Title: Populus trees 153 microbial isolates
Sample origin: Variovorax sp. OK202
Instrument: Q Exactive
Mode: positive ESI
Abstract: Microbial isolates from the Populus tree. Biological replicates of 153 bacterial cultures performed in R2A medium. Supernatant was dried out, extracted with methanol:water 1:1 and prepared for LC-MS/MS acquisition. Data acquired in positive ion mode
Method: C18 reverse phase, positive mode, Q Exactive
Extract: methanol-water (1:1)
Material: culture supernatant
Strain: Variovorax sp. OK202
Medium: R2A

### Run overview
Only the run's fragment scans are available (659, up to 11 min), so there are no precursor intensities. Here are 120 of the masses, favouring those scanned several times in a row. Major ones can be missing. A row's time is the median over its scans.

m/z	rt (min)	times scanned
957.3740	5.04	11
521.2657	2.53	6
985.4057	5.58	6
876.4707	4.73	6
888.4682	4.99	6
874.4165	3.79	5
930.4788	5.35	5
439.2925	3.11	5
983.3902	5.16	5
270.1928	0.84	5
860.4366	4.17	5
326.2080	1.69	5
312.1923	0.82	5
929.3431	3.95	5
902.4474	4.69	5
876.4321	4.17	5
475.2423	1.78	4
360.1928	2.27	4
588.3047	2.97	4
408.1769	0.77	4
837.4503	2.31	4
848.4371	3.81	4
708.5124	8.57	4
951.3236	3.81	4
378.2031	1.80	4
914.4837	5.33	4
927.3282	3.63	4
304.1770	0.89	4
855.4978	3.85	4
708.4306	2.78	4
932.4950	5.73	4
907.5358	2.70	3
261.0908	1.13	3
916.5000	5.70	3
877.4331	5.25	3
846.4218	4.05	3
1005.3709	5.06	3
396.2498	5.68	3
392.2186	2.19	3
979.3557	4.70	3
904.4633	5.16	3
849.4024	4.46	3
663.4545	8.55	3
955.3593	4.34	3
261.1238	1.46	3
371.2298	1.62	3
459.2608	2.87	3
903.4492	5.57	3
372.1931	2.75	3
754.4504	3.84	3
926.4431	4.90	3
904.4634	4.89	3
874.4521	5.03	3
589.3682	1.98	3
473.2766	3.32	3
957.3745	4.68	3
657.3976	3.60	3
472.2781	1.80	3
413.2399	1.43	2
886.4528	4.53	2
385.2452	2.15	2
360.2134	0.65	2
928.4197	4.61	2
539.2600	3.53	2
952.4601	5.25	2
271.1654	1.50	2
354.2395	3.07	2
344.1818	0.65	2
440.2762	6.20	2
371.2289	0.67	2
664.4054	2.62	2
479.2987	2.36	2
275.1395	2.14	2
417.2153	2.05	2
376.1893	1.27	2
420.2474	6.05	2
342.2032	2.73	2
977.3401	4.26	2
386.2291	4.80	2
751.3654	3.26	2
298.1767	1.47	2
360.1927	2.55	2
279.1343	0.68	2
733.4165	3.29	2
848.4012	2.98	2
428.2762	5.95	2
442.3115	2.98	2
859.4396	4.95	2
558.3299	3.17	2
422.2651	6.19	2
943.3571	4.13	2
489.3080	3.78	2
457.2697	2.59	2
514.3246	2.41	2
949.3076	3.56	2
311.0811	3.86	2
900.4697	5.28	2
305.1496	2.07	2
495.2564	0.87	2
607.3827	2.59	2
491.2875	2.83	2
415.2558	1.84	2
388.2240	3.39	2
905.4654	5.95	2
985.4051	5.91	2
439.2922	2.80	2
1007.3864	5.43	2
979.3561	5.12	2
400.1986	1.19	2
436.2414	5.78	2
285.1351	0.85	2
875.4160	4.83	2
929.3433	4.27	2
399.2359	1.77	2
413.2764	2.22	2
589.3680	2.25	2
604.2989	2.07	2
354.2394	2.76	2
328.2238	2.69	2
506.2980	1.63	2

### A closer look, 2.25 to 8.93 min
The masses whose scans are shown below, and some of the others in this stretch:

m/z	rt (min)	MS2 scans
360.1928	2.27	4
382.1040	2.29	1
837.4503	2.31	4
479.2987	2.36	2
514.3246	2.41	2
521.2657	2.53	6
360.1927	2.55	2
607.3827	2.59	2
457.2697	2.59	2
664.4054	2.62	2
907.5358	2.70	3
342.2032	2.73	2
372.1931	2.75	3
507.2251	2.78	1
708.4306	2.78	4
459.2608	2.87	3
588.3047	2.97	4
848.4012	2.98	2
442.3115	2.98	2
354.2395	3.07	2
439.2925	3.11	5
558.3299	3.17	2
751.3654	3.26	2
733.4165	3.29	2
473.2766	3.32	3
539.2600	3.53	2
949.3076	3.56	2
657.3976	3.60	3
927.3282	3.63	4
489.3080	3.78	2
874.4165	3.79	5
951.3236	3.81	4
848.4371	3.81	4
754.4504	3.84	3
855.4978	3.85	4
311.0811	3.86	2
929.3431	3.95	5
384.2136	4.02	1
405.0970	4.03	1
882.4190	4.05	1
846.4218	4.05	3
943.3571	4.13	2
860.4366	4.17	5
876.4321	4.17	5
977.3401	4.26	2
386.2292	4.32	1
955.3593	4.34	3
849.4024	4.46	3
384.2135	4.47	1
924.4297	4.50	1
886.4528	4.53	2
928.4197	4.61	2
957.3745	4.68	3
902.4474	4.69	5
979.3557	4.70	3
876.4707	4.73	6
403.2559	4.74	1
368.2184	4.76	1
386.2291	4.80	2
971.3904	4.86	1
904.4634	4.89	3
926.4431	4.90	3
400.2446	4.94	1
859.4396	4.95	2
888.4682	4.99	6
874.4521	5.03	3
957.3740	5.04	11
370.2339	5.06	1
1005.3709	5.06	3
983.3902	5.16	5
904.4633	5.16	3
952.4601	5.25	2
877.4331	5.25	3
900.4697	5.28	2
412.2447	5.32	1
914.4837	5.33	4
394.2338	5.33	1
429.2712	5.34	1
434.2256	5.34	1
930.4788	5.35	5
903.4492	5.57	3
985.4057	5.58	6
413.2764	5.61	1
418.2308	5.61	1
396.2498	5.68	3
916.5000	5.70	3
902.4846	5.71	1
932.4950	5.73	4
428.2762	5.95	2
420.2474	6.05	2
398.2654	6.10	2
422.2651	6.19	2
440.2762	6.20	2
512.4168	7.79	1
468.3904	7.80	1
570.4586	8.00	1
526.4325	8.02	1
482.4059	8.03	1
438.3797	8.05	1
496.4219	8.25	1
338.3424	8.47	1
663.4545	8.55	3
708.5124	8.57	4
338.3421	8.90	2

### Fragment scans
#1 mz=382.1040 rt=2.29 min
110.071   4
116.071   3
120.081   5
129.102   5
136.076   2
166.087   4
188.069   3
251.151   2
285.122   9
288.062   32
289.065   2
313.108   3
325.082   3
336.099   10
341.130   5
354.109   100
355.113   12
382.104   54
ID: Mass differences fit CO to 354.109. Ranked ion formulas (unconfirmed): C19H16N3O6+ 0.67. If right, neutral C19H15N3O6, [M+H]+. Assuming C19H16N3O6+: assigned ions: 354.109 C18H16N3O5+, 336.099 C18H14N3O4+, 288.062 C13H10N3O5+, 120.081 C8H10N+, 110.071 C5H8N3+. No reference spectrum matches.

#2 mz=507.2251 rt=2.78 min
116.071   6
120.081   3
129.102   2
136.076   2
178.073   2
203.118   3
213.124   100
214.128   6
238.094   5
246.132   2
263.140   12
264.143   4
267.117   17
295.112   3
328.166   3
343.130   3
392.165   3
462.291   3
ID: Likely formula C24H34N4O6S ([M+H]+, ion C24H35N4O6S+). Estimated probability 0.99. Likely class: Polypeptides.
Annotated peaks:
- 263.140 C14H19N2O3+
- 213.124 C10H17N2O3+
- 116.071 C5H10NO2+

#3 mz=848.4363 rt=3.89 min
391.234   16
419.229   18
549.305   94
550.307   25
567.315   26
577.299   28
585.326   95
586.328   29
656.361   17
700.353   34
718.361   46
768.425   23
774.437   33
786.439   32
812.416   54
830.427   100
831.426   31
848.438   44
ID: Tentative composition C35H62N9O15+. This ion alone may not settle the call. Estimated probability 0.64.
Annotated peaks:
- 848.438 precursor
- 830.427 C35H60N9O14+ (H2O lost)
- 812.416 C35H58N9O13+ (2 H2O lost)
- 786.439 C34H60N9O12+ (CH2O3 lost)
- 774.437 C33H60N9O12+ (C2H2O3 lost)
- 718.361 C30H52N7O13+

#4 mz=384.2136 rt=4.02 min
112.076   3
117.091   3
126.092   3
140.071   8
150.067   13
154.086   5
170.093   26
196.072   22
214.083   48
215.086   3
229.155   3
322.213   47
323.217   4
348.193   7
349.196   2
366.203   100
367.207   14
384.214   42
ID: Ion formula C18H30N3O6+; adduct and structure open. Estimated probability 0.94.
Annotated peaks:
- 384.214 precursor
- 366.203 C18H28N3O5+ (H2O lost)
- 348.193 C18H26N3O4+ (2 H2O lost)
- 322.213 C17H28N3O3+ (CH2O3 lost)
- 214.083 C8H12N3O4+
- 196.072 C8H10N3O3+
- 170.093 C7H12N3O2+
- 154.086 C8H12NO2+
- 150.067 C7H8N3O+
- 140.071 C7H10NO2+

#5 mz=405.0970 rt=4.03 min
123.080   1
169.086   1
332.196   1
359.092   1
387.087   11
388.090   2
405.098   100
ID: C23H17O7+ fits the precursor's mass; [M+H]+ of C23H16O7. Structure not assigned.
Annotated peaks:
- 405.098 precursor
- 387.087 C23H15O6+ (H2O lost)
- 359.092 C22H15O5+ (CH2O2 lost)

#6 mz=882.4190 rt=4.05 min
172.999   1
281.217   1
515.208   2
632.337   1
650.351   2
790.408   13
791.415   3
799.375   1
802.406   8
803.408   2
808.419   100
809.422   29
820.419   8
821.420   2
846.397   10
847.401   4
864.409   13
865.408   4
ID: Mass differences fit H2O to 864.409, 2 H2O to 846.397, C2H2O3 to 808.419. No formula scored well. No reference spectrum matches.

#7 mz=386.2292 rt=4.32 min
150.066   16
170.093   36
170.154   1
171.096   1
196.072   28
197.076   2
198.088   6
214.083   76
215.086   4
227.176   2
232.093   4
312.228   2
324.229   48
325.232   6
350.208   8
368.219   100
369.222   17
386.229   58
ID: Tentative composition C18H32N3O6+. Estimated probability 0.67.
Annotated peaks:
- 386.229 precursor
- 368.219 C18H30N3O5+ (H2O lost)
- 350.208 C18H28N3O4+ (2 H2O lost)
- 324.229 C17H30N3O3+ (CH2O3 lost)
- 232.093 C8H14N3O5+
- 214.083 C8H12N3O4+
- 198.088 C8H12N3O3+
- 196.072 C8H10N3O3+
- 170.093 C7H12N3O2+
- 150.066 C7H8N3O+

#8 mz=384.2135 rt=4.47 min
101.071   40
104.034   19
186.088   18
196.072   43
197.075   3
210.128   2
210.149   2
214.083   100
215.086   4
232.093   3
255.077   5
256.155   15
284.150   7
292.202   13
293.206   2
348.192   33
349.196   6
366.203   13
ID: Ion formula C18H30N3O6+; adduct and structure open. Estimated probability 0.91.
Annotated peaks:
- 366.203 C18H28N3O5+ (H2O lost)
- 348.192 C18H26N3O4+ (2 H2O lost)
- 292.202 C16H26N3O2+ (C2H4O4 lost)
- 284.150 C14H22NO5+
- 256.155 C13H22NO4+
- 214.083 C8H12N3O4+
- 196.072 C8H10N3O3+
- 186.088 C7H12N3O3+
- 104.034 C3H6NO3+
- 101.071 C4H9N2O+

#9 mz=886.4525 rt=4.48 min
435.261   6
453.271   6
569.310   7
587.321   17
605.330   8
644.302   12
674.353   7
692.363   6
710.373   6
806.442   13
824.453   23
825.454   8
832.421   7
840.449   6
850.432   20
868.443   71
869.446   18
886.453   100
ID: Mass differences fit H2O to 868.443, 2 H2O to 850.432. No formula scored well. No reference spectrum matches.

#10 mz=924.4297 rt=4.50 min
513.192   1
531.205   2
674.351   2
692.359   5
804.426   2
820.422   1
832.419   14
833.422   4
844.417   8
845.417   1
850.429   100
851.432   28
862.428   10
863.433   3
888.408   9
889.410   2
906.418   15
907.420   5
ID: Mass differences fit H2O to 906.418, C2H2O3 to 850.429. No formula scored well. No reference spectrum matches.

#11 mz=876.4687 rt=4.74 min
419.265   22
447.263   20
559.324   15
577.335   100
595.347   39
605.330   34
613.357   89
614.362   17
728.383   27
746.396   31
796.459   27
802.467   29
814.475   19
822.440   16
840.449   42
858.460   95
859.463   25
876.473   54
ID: Mass differences fit H2O to 858.460, 2 H2O to 840.449, C2H2O3 to 802.467. No formula scored well. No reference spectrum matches.

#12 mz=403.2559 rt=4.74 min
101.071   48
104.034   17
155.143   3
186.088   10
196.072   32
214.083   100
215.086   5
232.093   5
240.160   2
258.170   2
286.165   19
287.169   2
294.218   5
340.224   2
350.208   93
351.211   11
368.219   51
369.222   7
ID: Tentative composition C18H35N4O6+. This ion alone may not settle the call. Estimated probability 0.83.
Annotated peaks:
- 368.219 C18H30N3O5+ (H2O + NH3 lost)
- 350.208 C18H28N3O4+ (2 H2O + NH3 lost)
- 294.218 C16H28N3O2+
- 286.165 C14H24NO5+
- 232.093 C8H14N3O5+
- 214.083 C8H12N3O4+
- 196.072 C8H10N3O3+
- 186.088 C7H12N3O3+
- 104.034 C3H6NO3+
- 101.071 C4H9N2O+

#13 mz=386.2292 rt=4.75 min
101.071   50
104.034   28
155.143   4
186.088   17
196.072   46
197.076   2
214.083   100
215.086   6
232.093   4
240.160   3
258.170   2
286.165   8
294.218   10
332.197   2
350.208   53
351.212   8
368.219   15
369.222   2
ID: Likely formula C18H31N3O6 ([M+H]+, ion C18H32N3O6+). Estimated probability 0.92. Likely class: Carboxylic acids and derivatives.
Annotated peaks:
- 368.219 C18H30N3O5+ (H2O lost)
- 350.208 C18H28N3O4+ (2 H2O lost)
- 294.218 C16H28N3O2+ (C2H4O4 lost)
- 286.165 C14H24NO5+
- 232.093 C8H14N3O5+
- 214.083 C8H12N3O4+
- 196.072 C8H10N3O3+
- 186.088 C7H12N3O3+
- 155.143 C10H19O+
- 104.034 C3H6NO3+
- 101.071 C4H9N2O+
Structure candidates for C18H31N3O6 [M+H]+, most likely first:
- CCCCCCCCCC(=O)NC(C(=O)NC1CCNC1=O)C(O)C(=O)O (in silico): 0.12
- not listed: 0.88

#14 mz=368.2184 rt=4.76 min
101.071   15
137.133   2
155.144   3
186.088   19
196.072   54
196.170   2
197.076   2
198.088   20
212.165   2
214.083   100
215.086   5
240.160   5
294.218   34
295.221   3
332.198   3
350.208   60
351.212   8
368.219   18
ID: Comes out with scan 13, and the two masses fit one molecule, C18H31N3O6, as [M+H]+ there and [M+H-H2O]+ here. So this ion is probably C18H30N3O5+.
Annotated peaks:
- 368.219 precursor
- 350.208 C18H28N3O4+ (H2O lost)
- 294.218 C16H28N3O2+ (C2H2O3 lost)
- 240.160 C13H22NO3+
- 214.083 C8H12N3O4+
- 198.088 C8H12N3O3+
- 196.072 C8H10N3O3+
- 186.088 C7H12N3O3+
- 101.071 C4H9N2O+

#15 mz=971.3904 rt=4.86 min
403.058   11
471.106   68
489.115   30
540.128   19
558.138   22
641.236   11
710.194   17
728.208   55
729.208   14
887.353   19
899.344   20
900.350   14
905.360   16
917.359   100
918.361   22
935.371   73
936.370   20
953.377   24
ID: Mass differences fit 2 H2O to 935.371, 3 H2O to 917.359. No formula scored well. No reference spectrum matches.

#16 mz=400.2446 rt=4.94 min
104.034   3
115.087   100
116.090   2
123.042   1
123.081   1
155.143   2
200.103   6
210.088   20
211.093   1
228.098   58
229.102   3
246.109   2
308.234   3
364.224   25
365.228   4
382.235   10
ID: Likely formula C19H33N3O6 ([M+H]+, ion C19H34N3O6+). Estimated probability 0.86. Likely class: Carboxylic acids and derivatives.
Annotated peaks:
- 382.235 C19H32N3O5+ (H2O lost)
- 364.224 C19H30N3O4+ (2 H2O lost)
- 228.098 C9H14N3O4+
- 210.088 C9H12N3O3+
- 200.103 C8H14N3O3+
- 115.087 C5H11N2O+
Structure candidates for C19H33N3O6 [M+H]+, most likely first:
- CCCCCCCCCC(=O)NC(C(=O)NC1CCCNC1=O)C(O)C(=O)O (in silico): 0.12
- not listed: 0.88

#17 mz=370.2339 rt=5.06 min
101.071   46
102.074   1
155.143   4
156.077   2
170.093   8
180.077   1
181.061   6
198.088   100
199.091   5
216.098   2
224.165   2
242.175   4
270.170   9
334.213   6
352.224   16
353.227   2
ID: Ion formula C18H32N3O5+; adduct and structure open. Estimated probability 0.99. Likely class: Carboxylic acids and derivatives.
Annotated peaks:
- 352.224 C18H30N3O4+ (H2O lost)
- 334.213 C18H28N3O3+ (2 H2O lost)
- 270.170 C14H24NO4+
- 198.088 C8H12N3O3+
- 181.061 C8H9N2O3+
- 170.093 C7H12N3O2+
- 101.071 C4H9N2O+

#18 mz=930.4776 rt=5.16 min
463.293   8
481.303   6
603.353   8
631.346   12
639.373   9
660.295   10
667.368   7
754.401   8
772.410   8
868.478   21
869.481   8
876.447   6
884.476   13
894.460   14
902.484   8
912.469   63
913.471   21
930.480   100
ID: Mass differences fit H2O to 912.469, CO to 902.484. No formula scored well. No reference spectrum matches.

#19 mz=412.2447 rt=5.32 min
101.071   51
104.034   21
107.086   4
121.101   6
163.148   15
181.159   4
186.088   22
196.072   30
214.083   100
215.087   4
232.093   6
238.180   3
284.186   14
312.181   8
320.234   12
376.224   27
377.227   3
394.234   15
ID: Ion formula C20H34N3O6+; adduct and structure open. Estimated probability 0.93. Likely class: Carboxylic acids and derivatives.
Annotated peaks:
- 394.234 C20H32N3O5+ (H2O lost)
- 376.224 C20H30N3O4+ (2 H2O lost)
- 320.234 C18H30N3O2+ (C2H4O4 lost)
- 312.181 C16H26NO5+
- 284.186 C15H26NO4+
- 232.093 C8H14N3O5+
- 214.083 C8H12N3O4+
- 196.072 C8H10N3O3+
- 186.088 C7H12N3O3+
- 181.159 C12H21O+
- 163.148 C12H19+
- 121.101 C9H13+
- 104.034 C3H6NO3+
- 101.071 C4H9N2O+

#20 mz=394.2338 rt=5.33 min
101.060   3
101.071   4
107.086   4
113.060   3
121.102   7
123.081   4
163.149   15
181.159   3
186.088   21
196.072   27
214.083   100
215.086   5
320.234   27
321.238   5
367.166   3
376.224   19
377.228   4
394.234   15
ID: Ion formula C20H32N3O5+; adduct and structure open. This ion alone may not settle the call. Estimated probability 0.90.
Annotated peaks:
- 394.234 precursor
- 376.224 C20H30N3O4+ (H2O lost)
- 320.234 C18H30N3O2+ (C2H2O3 lost)
- 214.083 C8H12N3O4+
- 196.072 C8H10N3O3+
- 186.088 C7H12N3O3+
- 163.149 C12H19+
- 121.102 C9H13+
- 101.071 C4H9N2O+

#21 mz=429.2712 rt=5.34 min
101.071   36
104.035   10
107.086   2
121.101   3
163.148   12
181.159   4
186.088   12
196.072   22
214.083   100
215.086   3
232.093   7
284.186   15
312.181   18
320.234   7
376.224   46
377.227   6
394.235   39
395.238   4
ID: Likely formula C20H33N3O6 ([M+NH4]+, ion C20H37N4O6+). Estimated probability 0.93. Likely class: Carboxylic acids and derivatives.
Annotated peaks:
- 394.235 C20H32N3O5+ (H2O + NH3 lost)
- 376.224 C20H30N3O4+ (2 H2O + NH3 lost)
- 320.234 C18H30N3O2+
- 312.181 C16H26NO5+
- 284.186 C15H26NO4+
- 232.093 C8H14N3O5+
- 214.083 C8H12N3O4+
- 196.072 C8H10N3O3+
- 186.088 C7H12N3O3+
- 163.148 C12H19+
- 104.035 C3H6NO3+
- 101.071 C4H9N2O+

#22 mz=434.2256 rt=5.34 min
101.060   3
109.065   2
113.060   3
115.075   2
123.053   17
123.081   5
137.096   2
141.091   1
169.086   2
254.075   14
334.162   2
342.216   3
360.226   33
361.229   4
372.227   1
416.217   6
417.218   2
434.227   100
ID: Elutes with scan 21, and together they fit one molecule, C20H33N3O6, as [M+NH4]+ there and [M+Na]+ here. So this ion is probably C20H33N3NaO6+.
Annotated peaks:
- 434.227 precursor
- 416.217 C20H31N3NaO5+ (H2O lost)
- 372.227 C19H31N3NaO3+ (CH2O3 lost)
- 360.226 C18H31N3NaO3+ (C2H2O3 lost)
- 342.216 C18H29N3NaO2+ (C2H4O4 lost)
- 334.162 C16H25NNaO5+
- 254.075 C8H13N3NaO5+
- 169.086 C9H13O3+
- 141.091 C8H13O2+
- 137.096 C9H13O+
- 123.081 C8H11O+
- 123.053 C4H8N2NaO+
- 115.075 C6H11O2+
- 113.060 C6H9O2+
- 109.065 C7H9O+
- 101.060 C5H9O2+

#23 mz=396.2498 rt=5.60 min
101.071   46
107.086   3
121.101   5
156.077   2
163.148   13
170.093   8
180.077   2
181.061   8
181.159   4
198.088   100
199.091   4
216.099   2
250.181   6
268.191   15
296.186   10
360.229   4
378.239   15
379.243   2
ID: Ion formula C20H34N3O5+; adduct and structure open. Estimated probability 0.92. Likely class: Carboxylic acids and derivatives.
Annotated peaks:
- 378.239 C20H32N3O4+ (H2O lost)
- 360.229 C20H30N3O3+ (2 H2O lost)
- 296.186 C16H26NO4+
- 268.191 C15H26NO3+
- 250.181 C15H24NO2+
- 198.088 C8H12N3O3+
- 181.159 C12H21O+
- 181.061 C8H9N2O3+
- 170.093 C7H12N3O2+
- 163.148 C12H19+
- 121.101 C9H13+
- 101.071 C4H9N2O+

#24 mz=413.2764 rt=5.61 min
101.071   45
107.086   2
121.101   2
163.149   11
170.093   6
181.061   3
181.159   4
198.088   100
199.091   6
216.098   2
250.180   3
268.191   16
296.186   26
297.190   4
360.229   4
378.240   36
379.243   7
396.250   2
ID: Tentative composition C20H37N4O5+. Estimated probability 0.63.
Annotated peaks:
- 378.240 C20H32N3O4+ (H2O + NH3 lost)
- 360.229 C20H30N3O3+ (2 H2O + NH3 lost)
- 296.186 C16H26NO4+
- 268.191 C15H26NO3+
- 198.088 C8H12N3O3+
- 170.093 C7H12N3O2+
- 163.149 C12H19+
- 101.071 C4H9N2O+

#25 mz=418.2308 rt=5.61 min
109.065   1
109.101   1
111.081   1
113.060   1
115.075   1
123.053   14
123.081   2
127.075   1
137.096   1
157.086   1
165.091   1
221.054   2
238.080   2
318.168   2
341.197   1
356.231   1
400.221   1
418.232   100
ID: Ion formula C20H33N3NaO5+; adduct and structure open. Estimated probability 0.91. Likely class: Carboxylic acids and derivatives. This ion alone may not settle the call.
Annotated peaks:
- 418.232 precursor
- 400.221 C20H31N3NaO4+ (H2O lost)
- 356.231 C19H31N3NaO2+ (CH2O3 lost)
- 318.168 C16H25NNaO4+
- 238.080 C8H13N3NaO4+
- 221.054 C8H10N2NaO4+
- 165.091 C10H13O2+
- 157.086 C8H13O3+
- 137.096 C9H13O+
- 127.075 C7H11O2+
- 123.081 C8H11O+
- 123.053 C4H8N2NaO+
- 115.075 C6H11O2+
- 113.060 C6H9O2+
- 111.081 C7H11O+
- 109.101 C8H13+
- 109.065 C7H9O+

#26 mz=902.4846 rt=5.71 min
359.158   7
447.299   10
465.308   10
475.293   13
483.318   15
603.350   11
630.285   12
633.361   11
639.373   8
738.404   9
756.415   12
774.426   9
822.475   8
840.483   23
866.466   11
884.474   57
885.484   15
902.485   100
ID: Mass differences fit H2O to 884.474, 2 H2O to 866.466. No formula scored well. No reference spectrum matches.

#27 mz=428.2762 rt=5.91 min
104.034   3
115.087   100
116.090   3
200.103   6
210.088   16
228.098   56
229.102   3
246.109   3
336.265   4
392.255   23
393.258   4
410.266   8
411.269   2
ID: Formula C21H37N3O6 ([M+H]+), rings plus double bonds: 5. No structure assigned.
Annotated peaks:
- 410.266 C21H36N3O5+ (H2O lost)
- 392.255 C21H34N3O4+ (2 H2O lost)
- 228.098 C9H14N3O4+
- 210.088 C9H12N3O3+
- 200.103 C8H14N3O3+
- 115.087 C5H11N2O+

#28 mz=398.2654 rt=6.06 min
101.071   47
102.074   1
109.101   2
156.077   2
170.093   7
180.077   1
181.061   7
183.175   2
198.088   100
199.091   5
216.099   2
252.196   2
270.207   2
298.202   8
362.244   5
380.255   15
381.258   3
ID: Ion formula C20H36N3O5+; adduct and structure open. Estimated probability 0.99. Likely class: Carboxylic acids and derivatives.
Annotated peaks:
- 380.255 C20H34N3O4+ (H2O lost)
- 362.244 C20H32N3O3+ (2 H2O lost)
- 298.202 C16H28NO4+
- 198.088 C8H12N3O3+
- 181.061 C8H9N2O3+
- 170.093 C7H12N3O2+
- 101.071 C4H9N2O+

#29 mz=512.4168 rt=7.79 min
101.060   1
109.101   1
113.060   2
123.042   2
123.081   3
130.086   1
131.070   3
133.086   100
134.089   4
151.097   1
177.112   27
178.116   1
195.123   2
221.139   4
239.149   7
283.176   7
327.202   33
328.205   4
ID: Likely formula C26H54O8 ([M+NH4]+, ion C26H58NO8+). Estimated probability 0.96. Likely class: Organooxygen compounds.
Annotated peaks:
- 327.202 C14H31O8+
- 283.176 C12H27O7+
- 239.149 C10H23O6+
- 221.139 C10H21O5+
- 177.112 C8H17O4+
- 133.086 C6H13O3+
Structure candidates for C26H54O8 [M+NH4]+, most likely first:
- Dodecylheptaglycol, CCCCCCCCCCCCOCCOCCOCCOCCOCCOCCOCCO: 0.38
- CCCCCCCCCCC(C)OCCOCCOCCOCCOCCOCCOCCO (in silico): 0.04
- CCCCCCCC(CCCC)OCCOCCOCCOCCOCCOCCOCCO: 0.04
- not listed: 0.54

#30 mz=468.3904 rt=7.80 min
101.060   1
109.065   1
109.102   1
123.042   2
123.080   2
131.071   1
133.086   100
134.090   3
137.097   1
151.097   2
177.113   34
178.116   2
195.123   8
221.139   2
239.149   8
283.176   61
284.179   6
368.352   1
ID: Likely formula C24H50O7 ([M+NH4]+, ion C24H54NO7+). Estimated probability 0.96. Likely class: Organooxygen compounds.
Annotated peaks:
- 283.176 C12H27O7+
- 239.149 C10H23O6+
- 195.123 C8H19O5+

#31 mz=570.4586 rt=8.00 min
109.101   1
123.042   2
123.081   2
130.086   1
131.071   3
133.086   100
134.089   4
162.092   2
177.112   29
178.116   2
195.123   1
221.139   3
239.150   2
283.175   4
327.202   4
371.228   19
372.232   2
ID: Likely formula C29H60O9 ([M+NH4]+, ion C29H64NO9+). Estimated probability 0.92. Likely class: Organooxygen compounds.
Annotated peaks:
- 371.228 C16H35O9+
- 327.202 C14H31O8+
- 283.175 C12H27O7+
- 177.112 C8H17O4+
- 133.086 C6H13O3+
Structure candidates for C29H60O9 [M+NH4]+, most likely first:
- CCCCCCCCCCCC(C)OCCOCCOCCOCCOCCOCCOCCOCCO: 0.27
- CCCCCCCCCCCCCOCCOCCOCCOCCOCCOCCOCCOCCO: 0.18
- not listed: 0.55

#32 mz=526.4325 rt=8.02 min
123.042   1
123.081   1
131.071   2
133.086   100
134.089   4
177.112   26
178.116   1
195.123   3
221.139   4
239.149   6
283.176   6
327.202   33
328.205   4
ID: Likely formula C27H56O8 ([M+NH4]+, ion C27H60NO8+). Estimated probability 0.98. Likely class: Organooxygen compounds.
Annotated peaks:
- 327.202 C14H31O8+
- 283.176 C12H27O7+
- 239.149 C10H23O6+
Structure candidates for C27H56O8 [M+NH4]+, most likely first:
- CCCCCCCCCCCCCOCCOCCOCCOCCOCCOCCOCCO: 0.17
- CCCCCCCCCCCC(C)OCCOCCOCCOCCOCCOCCOCCO (in silico): 0.09
- not listed: 0.74

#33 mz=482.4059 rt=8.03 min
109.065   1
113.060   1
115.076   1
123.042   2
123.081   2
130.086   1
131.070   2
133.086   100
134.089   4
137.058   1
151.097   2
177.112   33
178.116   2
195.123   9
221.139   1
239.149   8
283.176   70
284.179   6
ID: Likely formula C25H52O7 ([M+NH4]+, ion C25H56NO7+). Estimated probability 0.90. Likely class: Organooxygen compounds.
Annotated peaks:
- 283.176 C12H27O7+
- 239.149 C10H23O6+
- 195.123 C8H19O5+
Structure candidates for C25H52O7 [M+NH4]+, most likely first:
- CCCCCCCCCCCCCOCCOCCOCCOCCOCCOCCO: 0.24
- CCCCCCCCCCCC(C)OCCOCCOCCOCCOCCOCCO (in silico): 0.08
- not listed: 0.68

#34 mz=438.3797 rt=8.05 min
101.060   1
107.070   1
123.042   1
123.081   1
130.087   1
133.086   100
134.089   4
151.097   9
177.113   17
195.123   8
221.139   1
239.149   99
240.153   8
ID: Likely formula C23H48O6 ([M+NH4]+, ion C23H52NO6+). Estimated probability 0.92. Likely class: Organooxygen compounds.
Annotated peaks:
- 239.149 C10H23O6+
- 195.123 C8H19O5+
- 151.097 C6H15O4+
Structure candidates for C23H48O6 [M+NH4]+, most likely first:
- 2-[2-[2-[2-(2-tridecoxyethoxy)ethoxy]ethoxy]ethoxy]ethanol, CCCCCCCCCCCCCOCCOCCOCCOCCOCCO: 0.13
- CCCCCCCCCCCC(C)OCCOCCOCCOCCOCCO (in silico): 0.12
- not listed: 0.75

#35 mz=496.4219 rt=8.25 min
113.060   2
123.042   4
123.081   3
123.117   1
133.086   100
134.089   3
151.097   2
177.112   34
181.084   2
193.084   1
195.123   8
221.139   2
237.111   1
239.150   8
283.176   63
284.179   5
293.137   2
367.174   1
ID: Likely formula C26H54O7 ([M+NH4]+, ion C26H58NO7+). Estimated probability 0.94. Likely class: Organooxygen compounds.
Annotated peaks:
- 283.176 C12H27O7+
- 239.150 C10H23O6+
- 195.123 C8H19O5+
Structure candidates for C26H54O7 [M+NH4]+, most likely first:
- 3,6,9,12,15,18-Hexaoxadotriacontan-1-ol, CCCCCCCCCCCCCCOCCOCCOCCOCCOCCOCCO: 0.43
- CCCCCCCCCCCCC(C)OCCOCCOCCOCCOCCOCCO (in silico): 0.07
- not listed: 0.50

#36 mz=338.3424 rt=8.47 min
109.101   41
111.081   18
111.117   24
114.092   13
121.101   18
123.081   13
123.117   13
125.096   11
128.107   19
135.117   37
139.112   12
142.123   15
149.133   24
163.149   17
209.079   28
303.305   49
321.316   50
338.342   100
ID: [M+H]+ of C22H43NO. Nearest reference: FA 22:1 amide; the fit is partial.
Annotated peaks:
- 338.342 precursor
- 321.316 C22H41O+ (NH3 lost)
- 303.305 C22H39+ (H2O + NH3 lost)
- 163.149 C12H19+
- 149.133 C11H17+
- 142.123 C8H16NO+
- 139.112 C9H15O+
- 135.117 C10H15+
- 128.107 C7H14NO+
- 123.117 C9H15+
- 121.101 C9H13+
- 114.092 C6H12NO+
- 111.117 C8H15+
- 109.101 C8H13+

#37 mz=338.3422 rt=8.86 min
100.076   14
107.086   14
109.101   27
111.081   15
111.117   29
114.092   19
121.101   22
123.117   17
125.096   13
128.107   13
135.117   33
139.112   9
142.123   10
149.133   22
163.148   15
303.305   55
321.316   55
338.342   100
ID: C22H43NO, seen as [M+H]+: FA 22:1 amide. Belongs to fatty acid amide.
Annotated peaks:
- 338.342 precursor
- 321.316 C22H41O+ (NH3 lost)
- 303.305 C22H39+ (H2O + NH3 lost)
- 163.148 C12H19+
- 149.133 C11H17+
- 142.123 C8H16NO+
- 139.112 C9H15O+
- 135.117 C10H15+
- 128.107 C7H14NO+
- 123.117 C9H15+
- 121.101 C9H13+
- 114.092 C6H12NO+
- 111.117 C8H15+
- 109.101 C8H13+

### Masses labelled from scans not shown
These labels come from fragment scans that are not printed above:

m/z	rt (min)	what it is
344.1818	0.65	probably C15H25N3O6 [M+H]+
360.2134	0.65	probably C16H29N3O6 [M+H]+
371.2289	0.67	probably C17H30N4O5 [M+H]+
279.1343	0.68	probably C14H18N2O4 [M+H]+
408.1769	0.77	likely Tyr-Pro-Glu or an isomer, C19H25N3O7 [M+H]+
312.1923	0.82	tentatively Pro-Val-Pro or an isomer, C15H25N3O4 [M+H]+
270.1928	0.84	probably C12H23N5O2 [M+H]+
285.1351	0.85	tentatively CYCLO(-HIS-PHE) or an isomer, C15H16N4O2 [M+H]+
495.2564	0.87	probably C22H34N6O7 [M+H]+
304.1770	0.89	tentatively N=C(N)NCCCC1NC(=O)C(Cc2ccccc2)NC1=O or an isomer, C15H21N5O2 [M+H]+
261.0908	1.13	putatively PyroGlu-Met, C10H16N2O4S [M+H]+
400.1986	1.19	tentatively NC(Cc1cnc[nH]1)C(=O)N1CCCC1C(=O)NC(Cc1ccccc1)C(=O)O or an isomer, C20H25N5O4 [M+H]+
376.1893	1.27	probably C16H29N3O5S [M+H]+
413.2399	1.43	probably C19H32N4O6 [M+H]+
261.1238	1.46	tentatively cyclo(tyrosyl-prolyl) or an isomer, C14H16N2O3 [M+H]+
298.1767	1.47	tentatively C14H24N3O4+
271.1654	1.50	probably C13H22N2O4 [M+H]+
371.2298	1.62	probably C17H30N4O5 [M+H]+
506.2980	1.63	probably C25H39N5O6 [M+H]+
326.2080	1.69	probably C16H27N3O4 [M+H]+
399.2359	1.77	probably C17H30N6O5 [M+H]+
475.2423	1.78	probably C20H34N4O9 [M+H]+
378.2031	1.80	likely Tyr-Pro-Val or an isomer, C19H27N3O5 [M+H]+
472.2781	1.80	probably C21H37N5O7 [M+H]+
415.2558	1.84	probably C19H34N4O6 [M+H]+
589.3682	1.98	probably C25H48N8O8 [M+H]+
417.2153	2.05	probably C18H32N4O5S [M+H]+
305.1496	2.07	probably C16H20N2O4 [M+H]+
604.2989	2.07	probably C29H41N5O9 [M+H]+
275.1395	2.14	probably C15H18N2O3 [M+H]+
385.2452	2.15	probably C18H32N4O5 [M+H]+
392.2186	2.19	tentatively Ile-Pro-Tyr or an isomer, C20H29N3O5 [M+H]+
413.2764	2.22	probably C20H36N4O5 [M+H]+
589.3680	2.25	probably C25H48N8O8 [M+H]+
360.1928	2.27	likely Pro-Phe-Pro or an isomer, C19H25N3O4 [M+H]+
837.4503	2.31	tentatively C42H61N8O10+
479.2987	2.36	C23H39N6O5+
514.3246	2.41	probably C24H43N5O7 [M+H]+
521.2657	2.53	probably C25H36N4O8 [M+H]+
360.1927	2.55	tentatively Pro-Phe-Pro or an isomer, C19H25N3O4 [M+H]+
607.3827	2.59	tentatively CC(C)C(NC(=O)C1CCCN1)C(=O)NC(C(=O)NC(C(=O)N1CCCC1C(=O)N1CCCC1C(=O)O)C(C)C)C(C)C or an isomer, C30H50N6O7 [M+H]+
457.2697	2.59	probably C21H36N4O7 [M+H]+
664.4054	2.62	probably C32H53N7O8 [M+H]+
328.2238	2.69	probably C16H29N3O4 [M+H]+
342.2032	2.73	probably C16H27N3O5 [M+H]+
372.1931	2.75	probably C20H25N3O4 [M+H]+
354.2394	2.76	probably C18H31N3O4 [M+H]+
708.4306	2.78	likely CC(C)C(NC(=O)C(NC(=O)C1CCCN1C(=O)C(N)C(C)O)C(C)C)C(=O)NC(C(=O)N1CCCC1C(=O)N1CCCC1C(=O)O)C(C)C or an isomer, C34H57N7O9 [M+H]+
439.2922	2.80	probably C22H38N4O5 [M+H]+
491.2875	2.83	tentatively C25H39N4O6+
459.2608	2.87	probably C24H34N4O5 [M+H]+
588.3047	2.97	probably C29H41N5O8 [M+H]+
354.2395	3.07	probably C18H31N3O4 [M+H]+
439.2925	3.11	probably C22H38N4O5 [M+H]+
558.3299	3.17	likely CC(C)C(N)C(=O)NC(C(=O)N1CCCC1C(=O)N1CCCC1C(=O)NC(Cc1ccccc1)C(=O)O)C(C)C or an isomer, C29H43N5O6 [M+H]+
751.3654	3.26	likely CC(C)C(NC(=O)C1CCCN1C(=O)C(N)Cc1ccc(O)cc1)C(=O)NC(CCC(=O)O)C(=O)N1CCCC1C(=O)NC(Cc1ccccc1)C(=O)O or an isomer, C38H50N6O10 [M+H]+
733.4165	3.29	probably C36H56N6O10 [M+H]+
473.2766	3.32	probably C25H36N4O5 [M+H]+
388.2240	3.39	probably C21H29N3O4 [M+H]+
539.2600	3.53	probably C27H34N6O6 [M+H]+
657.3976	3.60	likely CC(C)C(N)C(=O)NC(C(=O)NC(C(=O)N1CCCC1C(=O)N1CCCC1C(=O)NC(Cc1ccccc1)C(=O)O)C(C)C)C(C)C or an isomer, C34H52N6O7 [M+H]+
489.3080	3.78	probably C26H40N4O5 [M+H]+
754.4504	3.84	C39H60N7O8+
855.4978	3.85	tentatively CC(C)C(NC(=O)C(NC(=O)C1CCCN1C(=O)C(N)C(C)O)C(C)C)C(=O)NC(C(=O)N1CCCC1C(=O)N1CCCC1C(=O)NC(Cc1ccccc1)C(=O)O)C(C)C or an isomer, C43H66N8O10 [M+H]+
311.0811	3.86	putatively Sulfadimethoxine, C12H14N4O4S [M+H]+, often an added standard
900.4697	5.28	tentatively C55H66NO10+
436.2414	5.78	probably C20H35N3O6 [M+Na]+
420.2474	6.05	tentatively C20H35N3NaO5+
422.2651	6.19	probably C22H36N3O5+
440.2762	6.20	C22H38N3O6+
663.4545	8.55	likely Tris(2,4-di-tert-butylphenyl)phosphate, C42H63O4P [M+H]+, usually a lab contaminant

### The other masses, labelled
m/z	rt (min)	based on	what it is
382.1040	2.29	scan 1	no label
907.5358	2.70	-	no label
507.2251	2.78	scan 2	probably C24H34N4O6S [M+H]+
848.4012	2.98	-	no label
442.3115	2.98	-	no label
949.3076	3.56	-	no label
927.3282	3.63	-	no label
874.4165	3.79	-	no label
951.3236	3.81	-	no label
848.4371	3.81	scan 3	tentatively C35H62N9O15+
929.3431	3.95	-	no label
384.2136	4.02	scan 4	C18H30N3O6+
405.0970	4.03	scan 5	probably C23H16O7 [M+H]+
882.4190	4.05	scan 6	no label
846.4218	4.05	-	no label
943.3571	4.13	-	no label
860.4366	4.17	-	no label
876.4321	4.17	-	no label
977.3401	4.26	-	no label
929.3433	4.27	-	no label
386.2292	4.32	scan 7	tentatively C18H32N3O6+
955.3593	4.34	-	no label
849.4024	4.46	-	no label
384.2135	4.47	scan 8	C18H30N3O6+
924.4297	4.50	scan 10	no label
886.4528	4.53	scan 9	no label
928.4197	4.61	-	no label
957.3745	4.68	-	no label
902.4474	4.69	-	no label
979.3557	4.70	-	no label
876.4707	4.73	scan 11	no label
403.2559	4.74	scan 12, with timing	probably [M+NH4]+ of the molecule that gives 386.2291 (C18H31N3O6)
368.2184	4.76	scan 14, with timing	probably [M+H-H2O]+ of the molecule that gives 386.2291 (C18H31N3O6)
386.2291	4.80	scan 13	probably C18H31N3O6 [M+H]+
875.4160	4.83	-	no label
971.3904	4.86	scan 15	no label
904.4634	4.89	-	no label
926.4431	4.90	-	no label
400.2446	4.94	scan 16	probably C19H33N3O6 [M+H]+
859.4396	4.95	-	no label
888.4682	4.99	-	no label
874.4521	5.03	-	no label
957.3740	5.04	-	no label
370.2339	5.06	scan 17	C18H32N3O5+
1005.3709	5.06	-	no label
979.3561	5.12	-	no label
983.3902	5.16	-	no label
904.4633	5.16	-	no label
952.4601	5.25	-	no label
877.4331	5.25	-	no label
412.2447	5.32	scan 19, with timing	probably [M+H]+ of the molecule that gives 429.2712 (C20H33N3O6)
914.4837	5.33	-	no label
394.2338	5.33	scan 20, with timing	probably [M+H-H2O]+ of the molecule that gives 429.2712 (C20H33N3O6)
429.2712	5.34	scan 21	probably C20H33N3O6 [M+NH4]+
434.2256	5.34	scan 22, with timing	probably [M+Na]+ of the molecule that gives 429.2712 (C20H33N3O6)
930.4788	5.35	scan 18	no label
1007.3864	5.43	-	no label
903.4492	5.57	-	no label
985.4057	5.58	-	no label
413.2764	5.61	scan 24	tentatively C20H37N4O5+
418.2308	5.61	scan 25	probably C20H33N3NaO5+
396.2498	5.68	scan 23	C20H34N3O5+
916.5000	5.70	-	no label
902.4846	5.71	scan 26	no label
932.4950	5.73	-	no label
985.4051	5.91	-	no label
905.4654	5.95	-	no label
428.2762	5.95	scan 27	probably C21H37N3O6 [M+H]+
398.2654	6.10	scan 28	C20H36N3O5+
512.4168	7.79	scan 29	probably C26H54O8 [M+NH4]+, in a PEG-type series, so probably a contaminant
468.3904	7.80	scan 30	probably C24H50O7 [M+NH4]+, in a PEG-type series, so probably a contaminant
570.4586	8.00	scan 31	probably C29H60O9 [M+NH4]+
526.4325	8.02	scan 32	probably C27H56O8 [M+NH4]+
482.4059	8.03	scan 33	probably C25H52O7 [M+NH4]+
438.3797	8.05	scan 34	probably C23H48O6 [M+NH4]+
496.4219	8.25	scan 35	probably C26H54O7 [M+NH4]+, in a PEG-type series, so probably a contaminant
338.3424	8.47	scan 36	tentatively FA 22:1 amide or an isomer, C22H43NO [M+H]+, usually a lab contaminant
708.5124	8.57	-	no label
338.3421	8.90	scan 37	putatively FA 22:1 amide, C22H43NO [M+H]+, usually a lab contaminant

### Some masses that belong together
- At 4.80 min, 3 masses probably come from one molecule, C18H31N3O6: 386.2291 [M+H]+, 403.2559 [M+NH4]+ and 368.2184 [M+H-H2O]+.
- At 5.34 min, 4 masses probably come from one molecule, C20H33N3O6: 429.2712 [M+NH4]+, 412.2447 [M+H]+, 434.2256 [M+Na]+ and 394.2338 [M+H-H2O]+.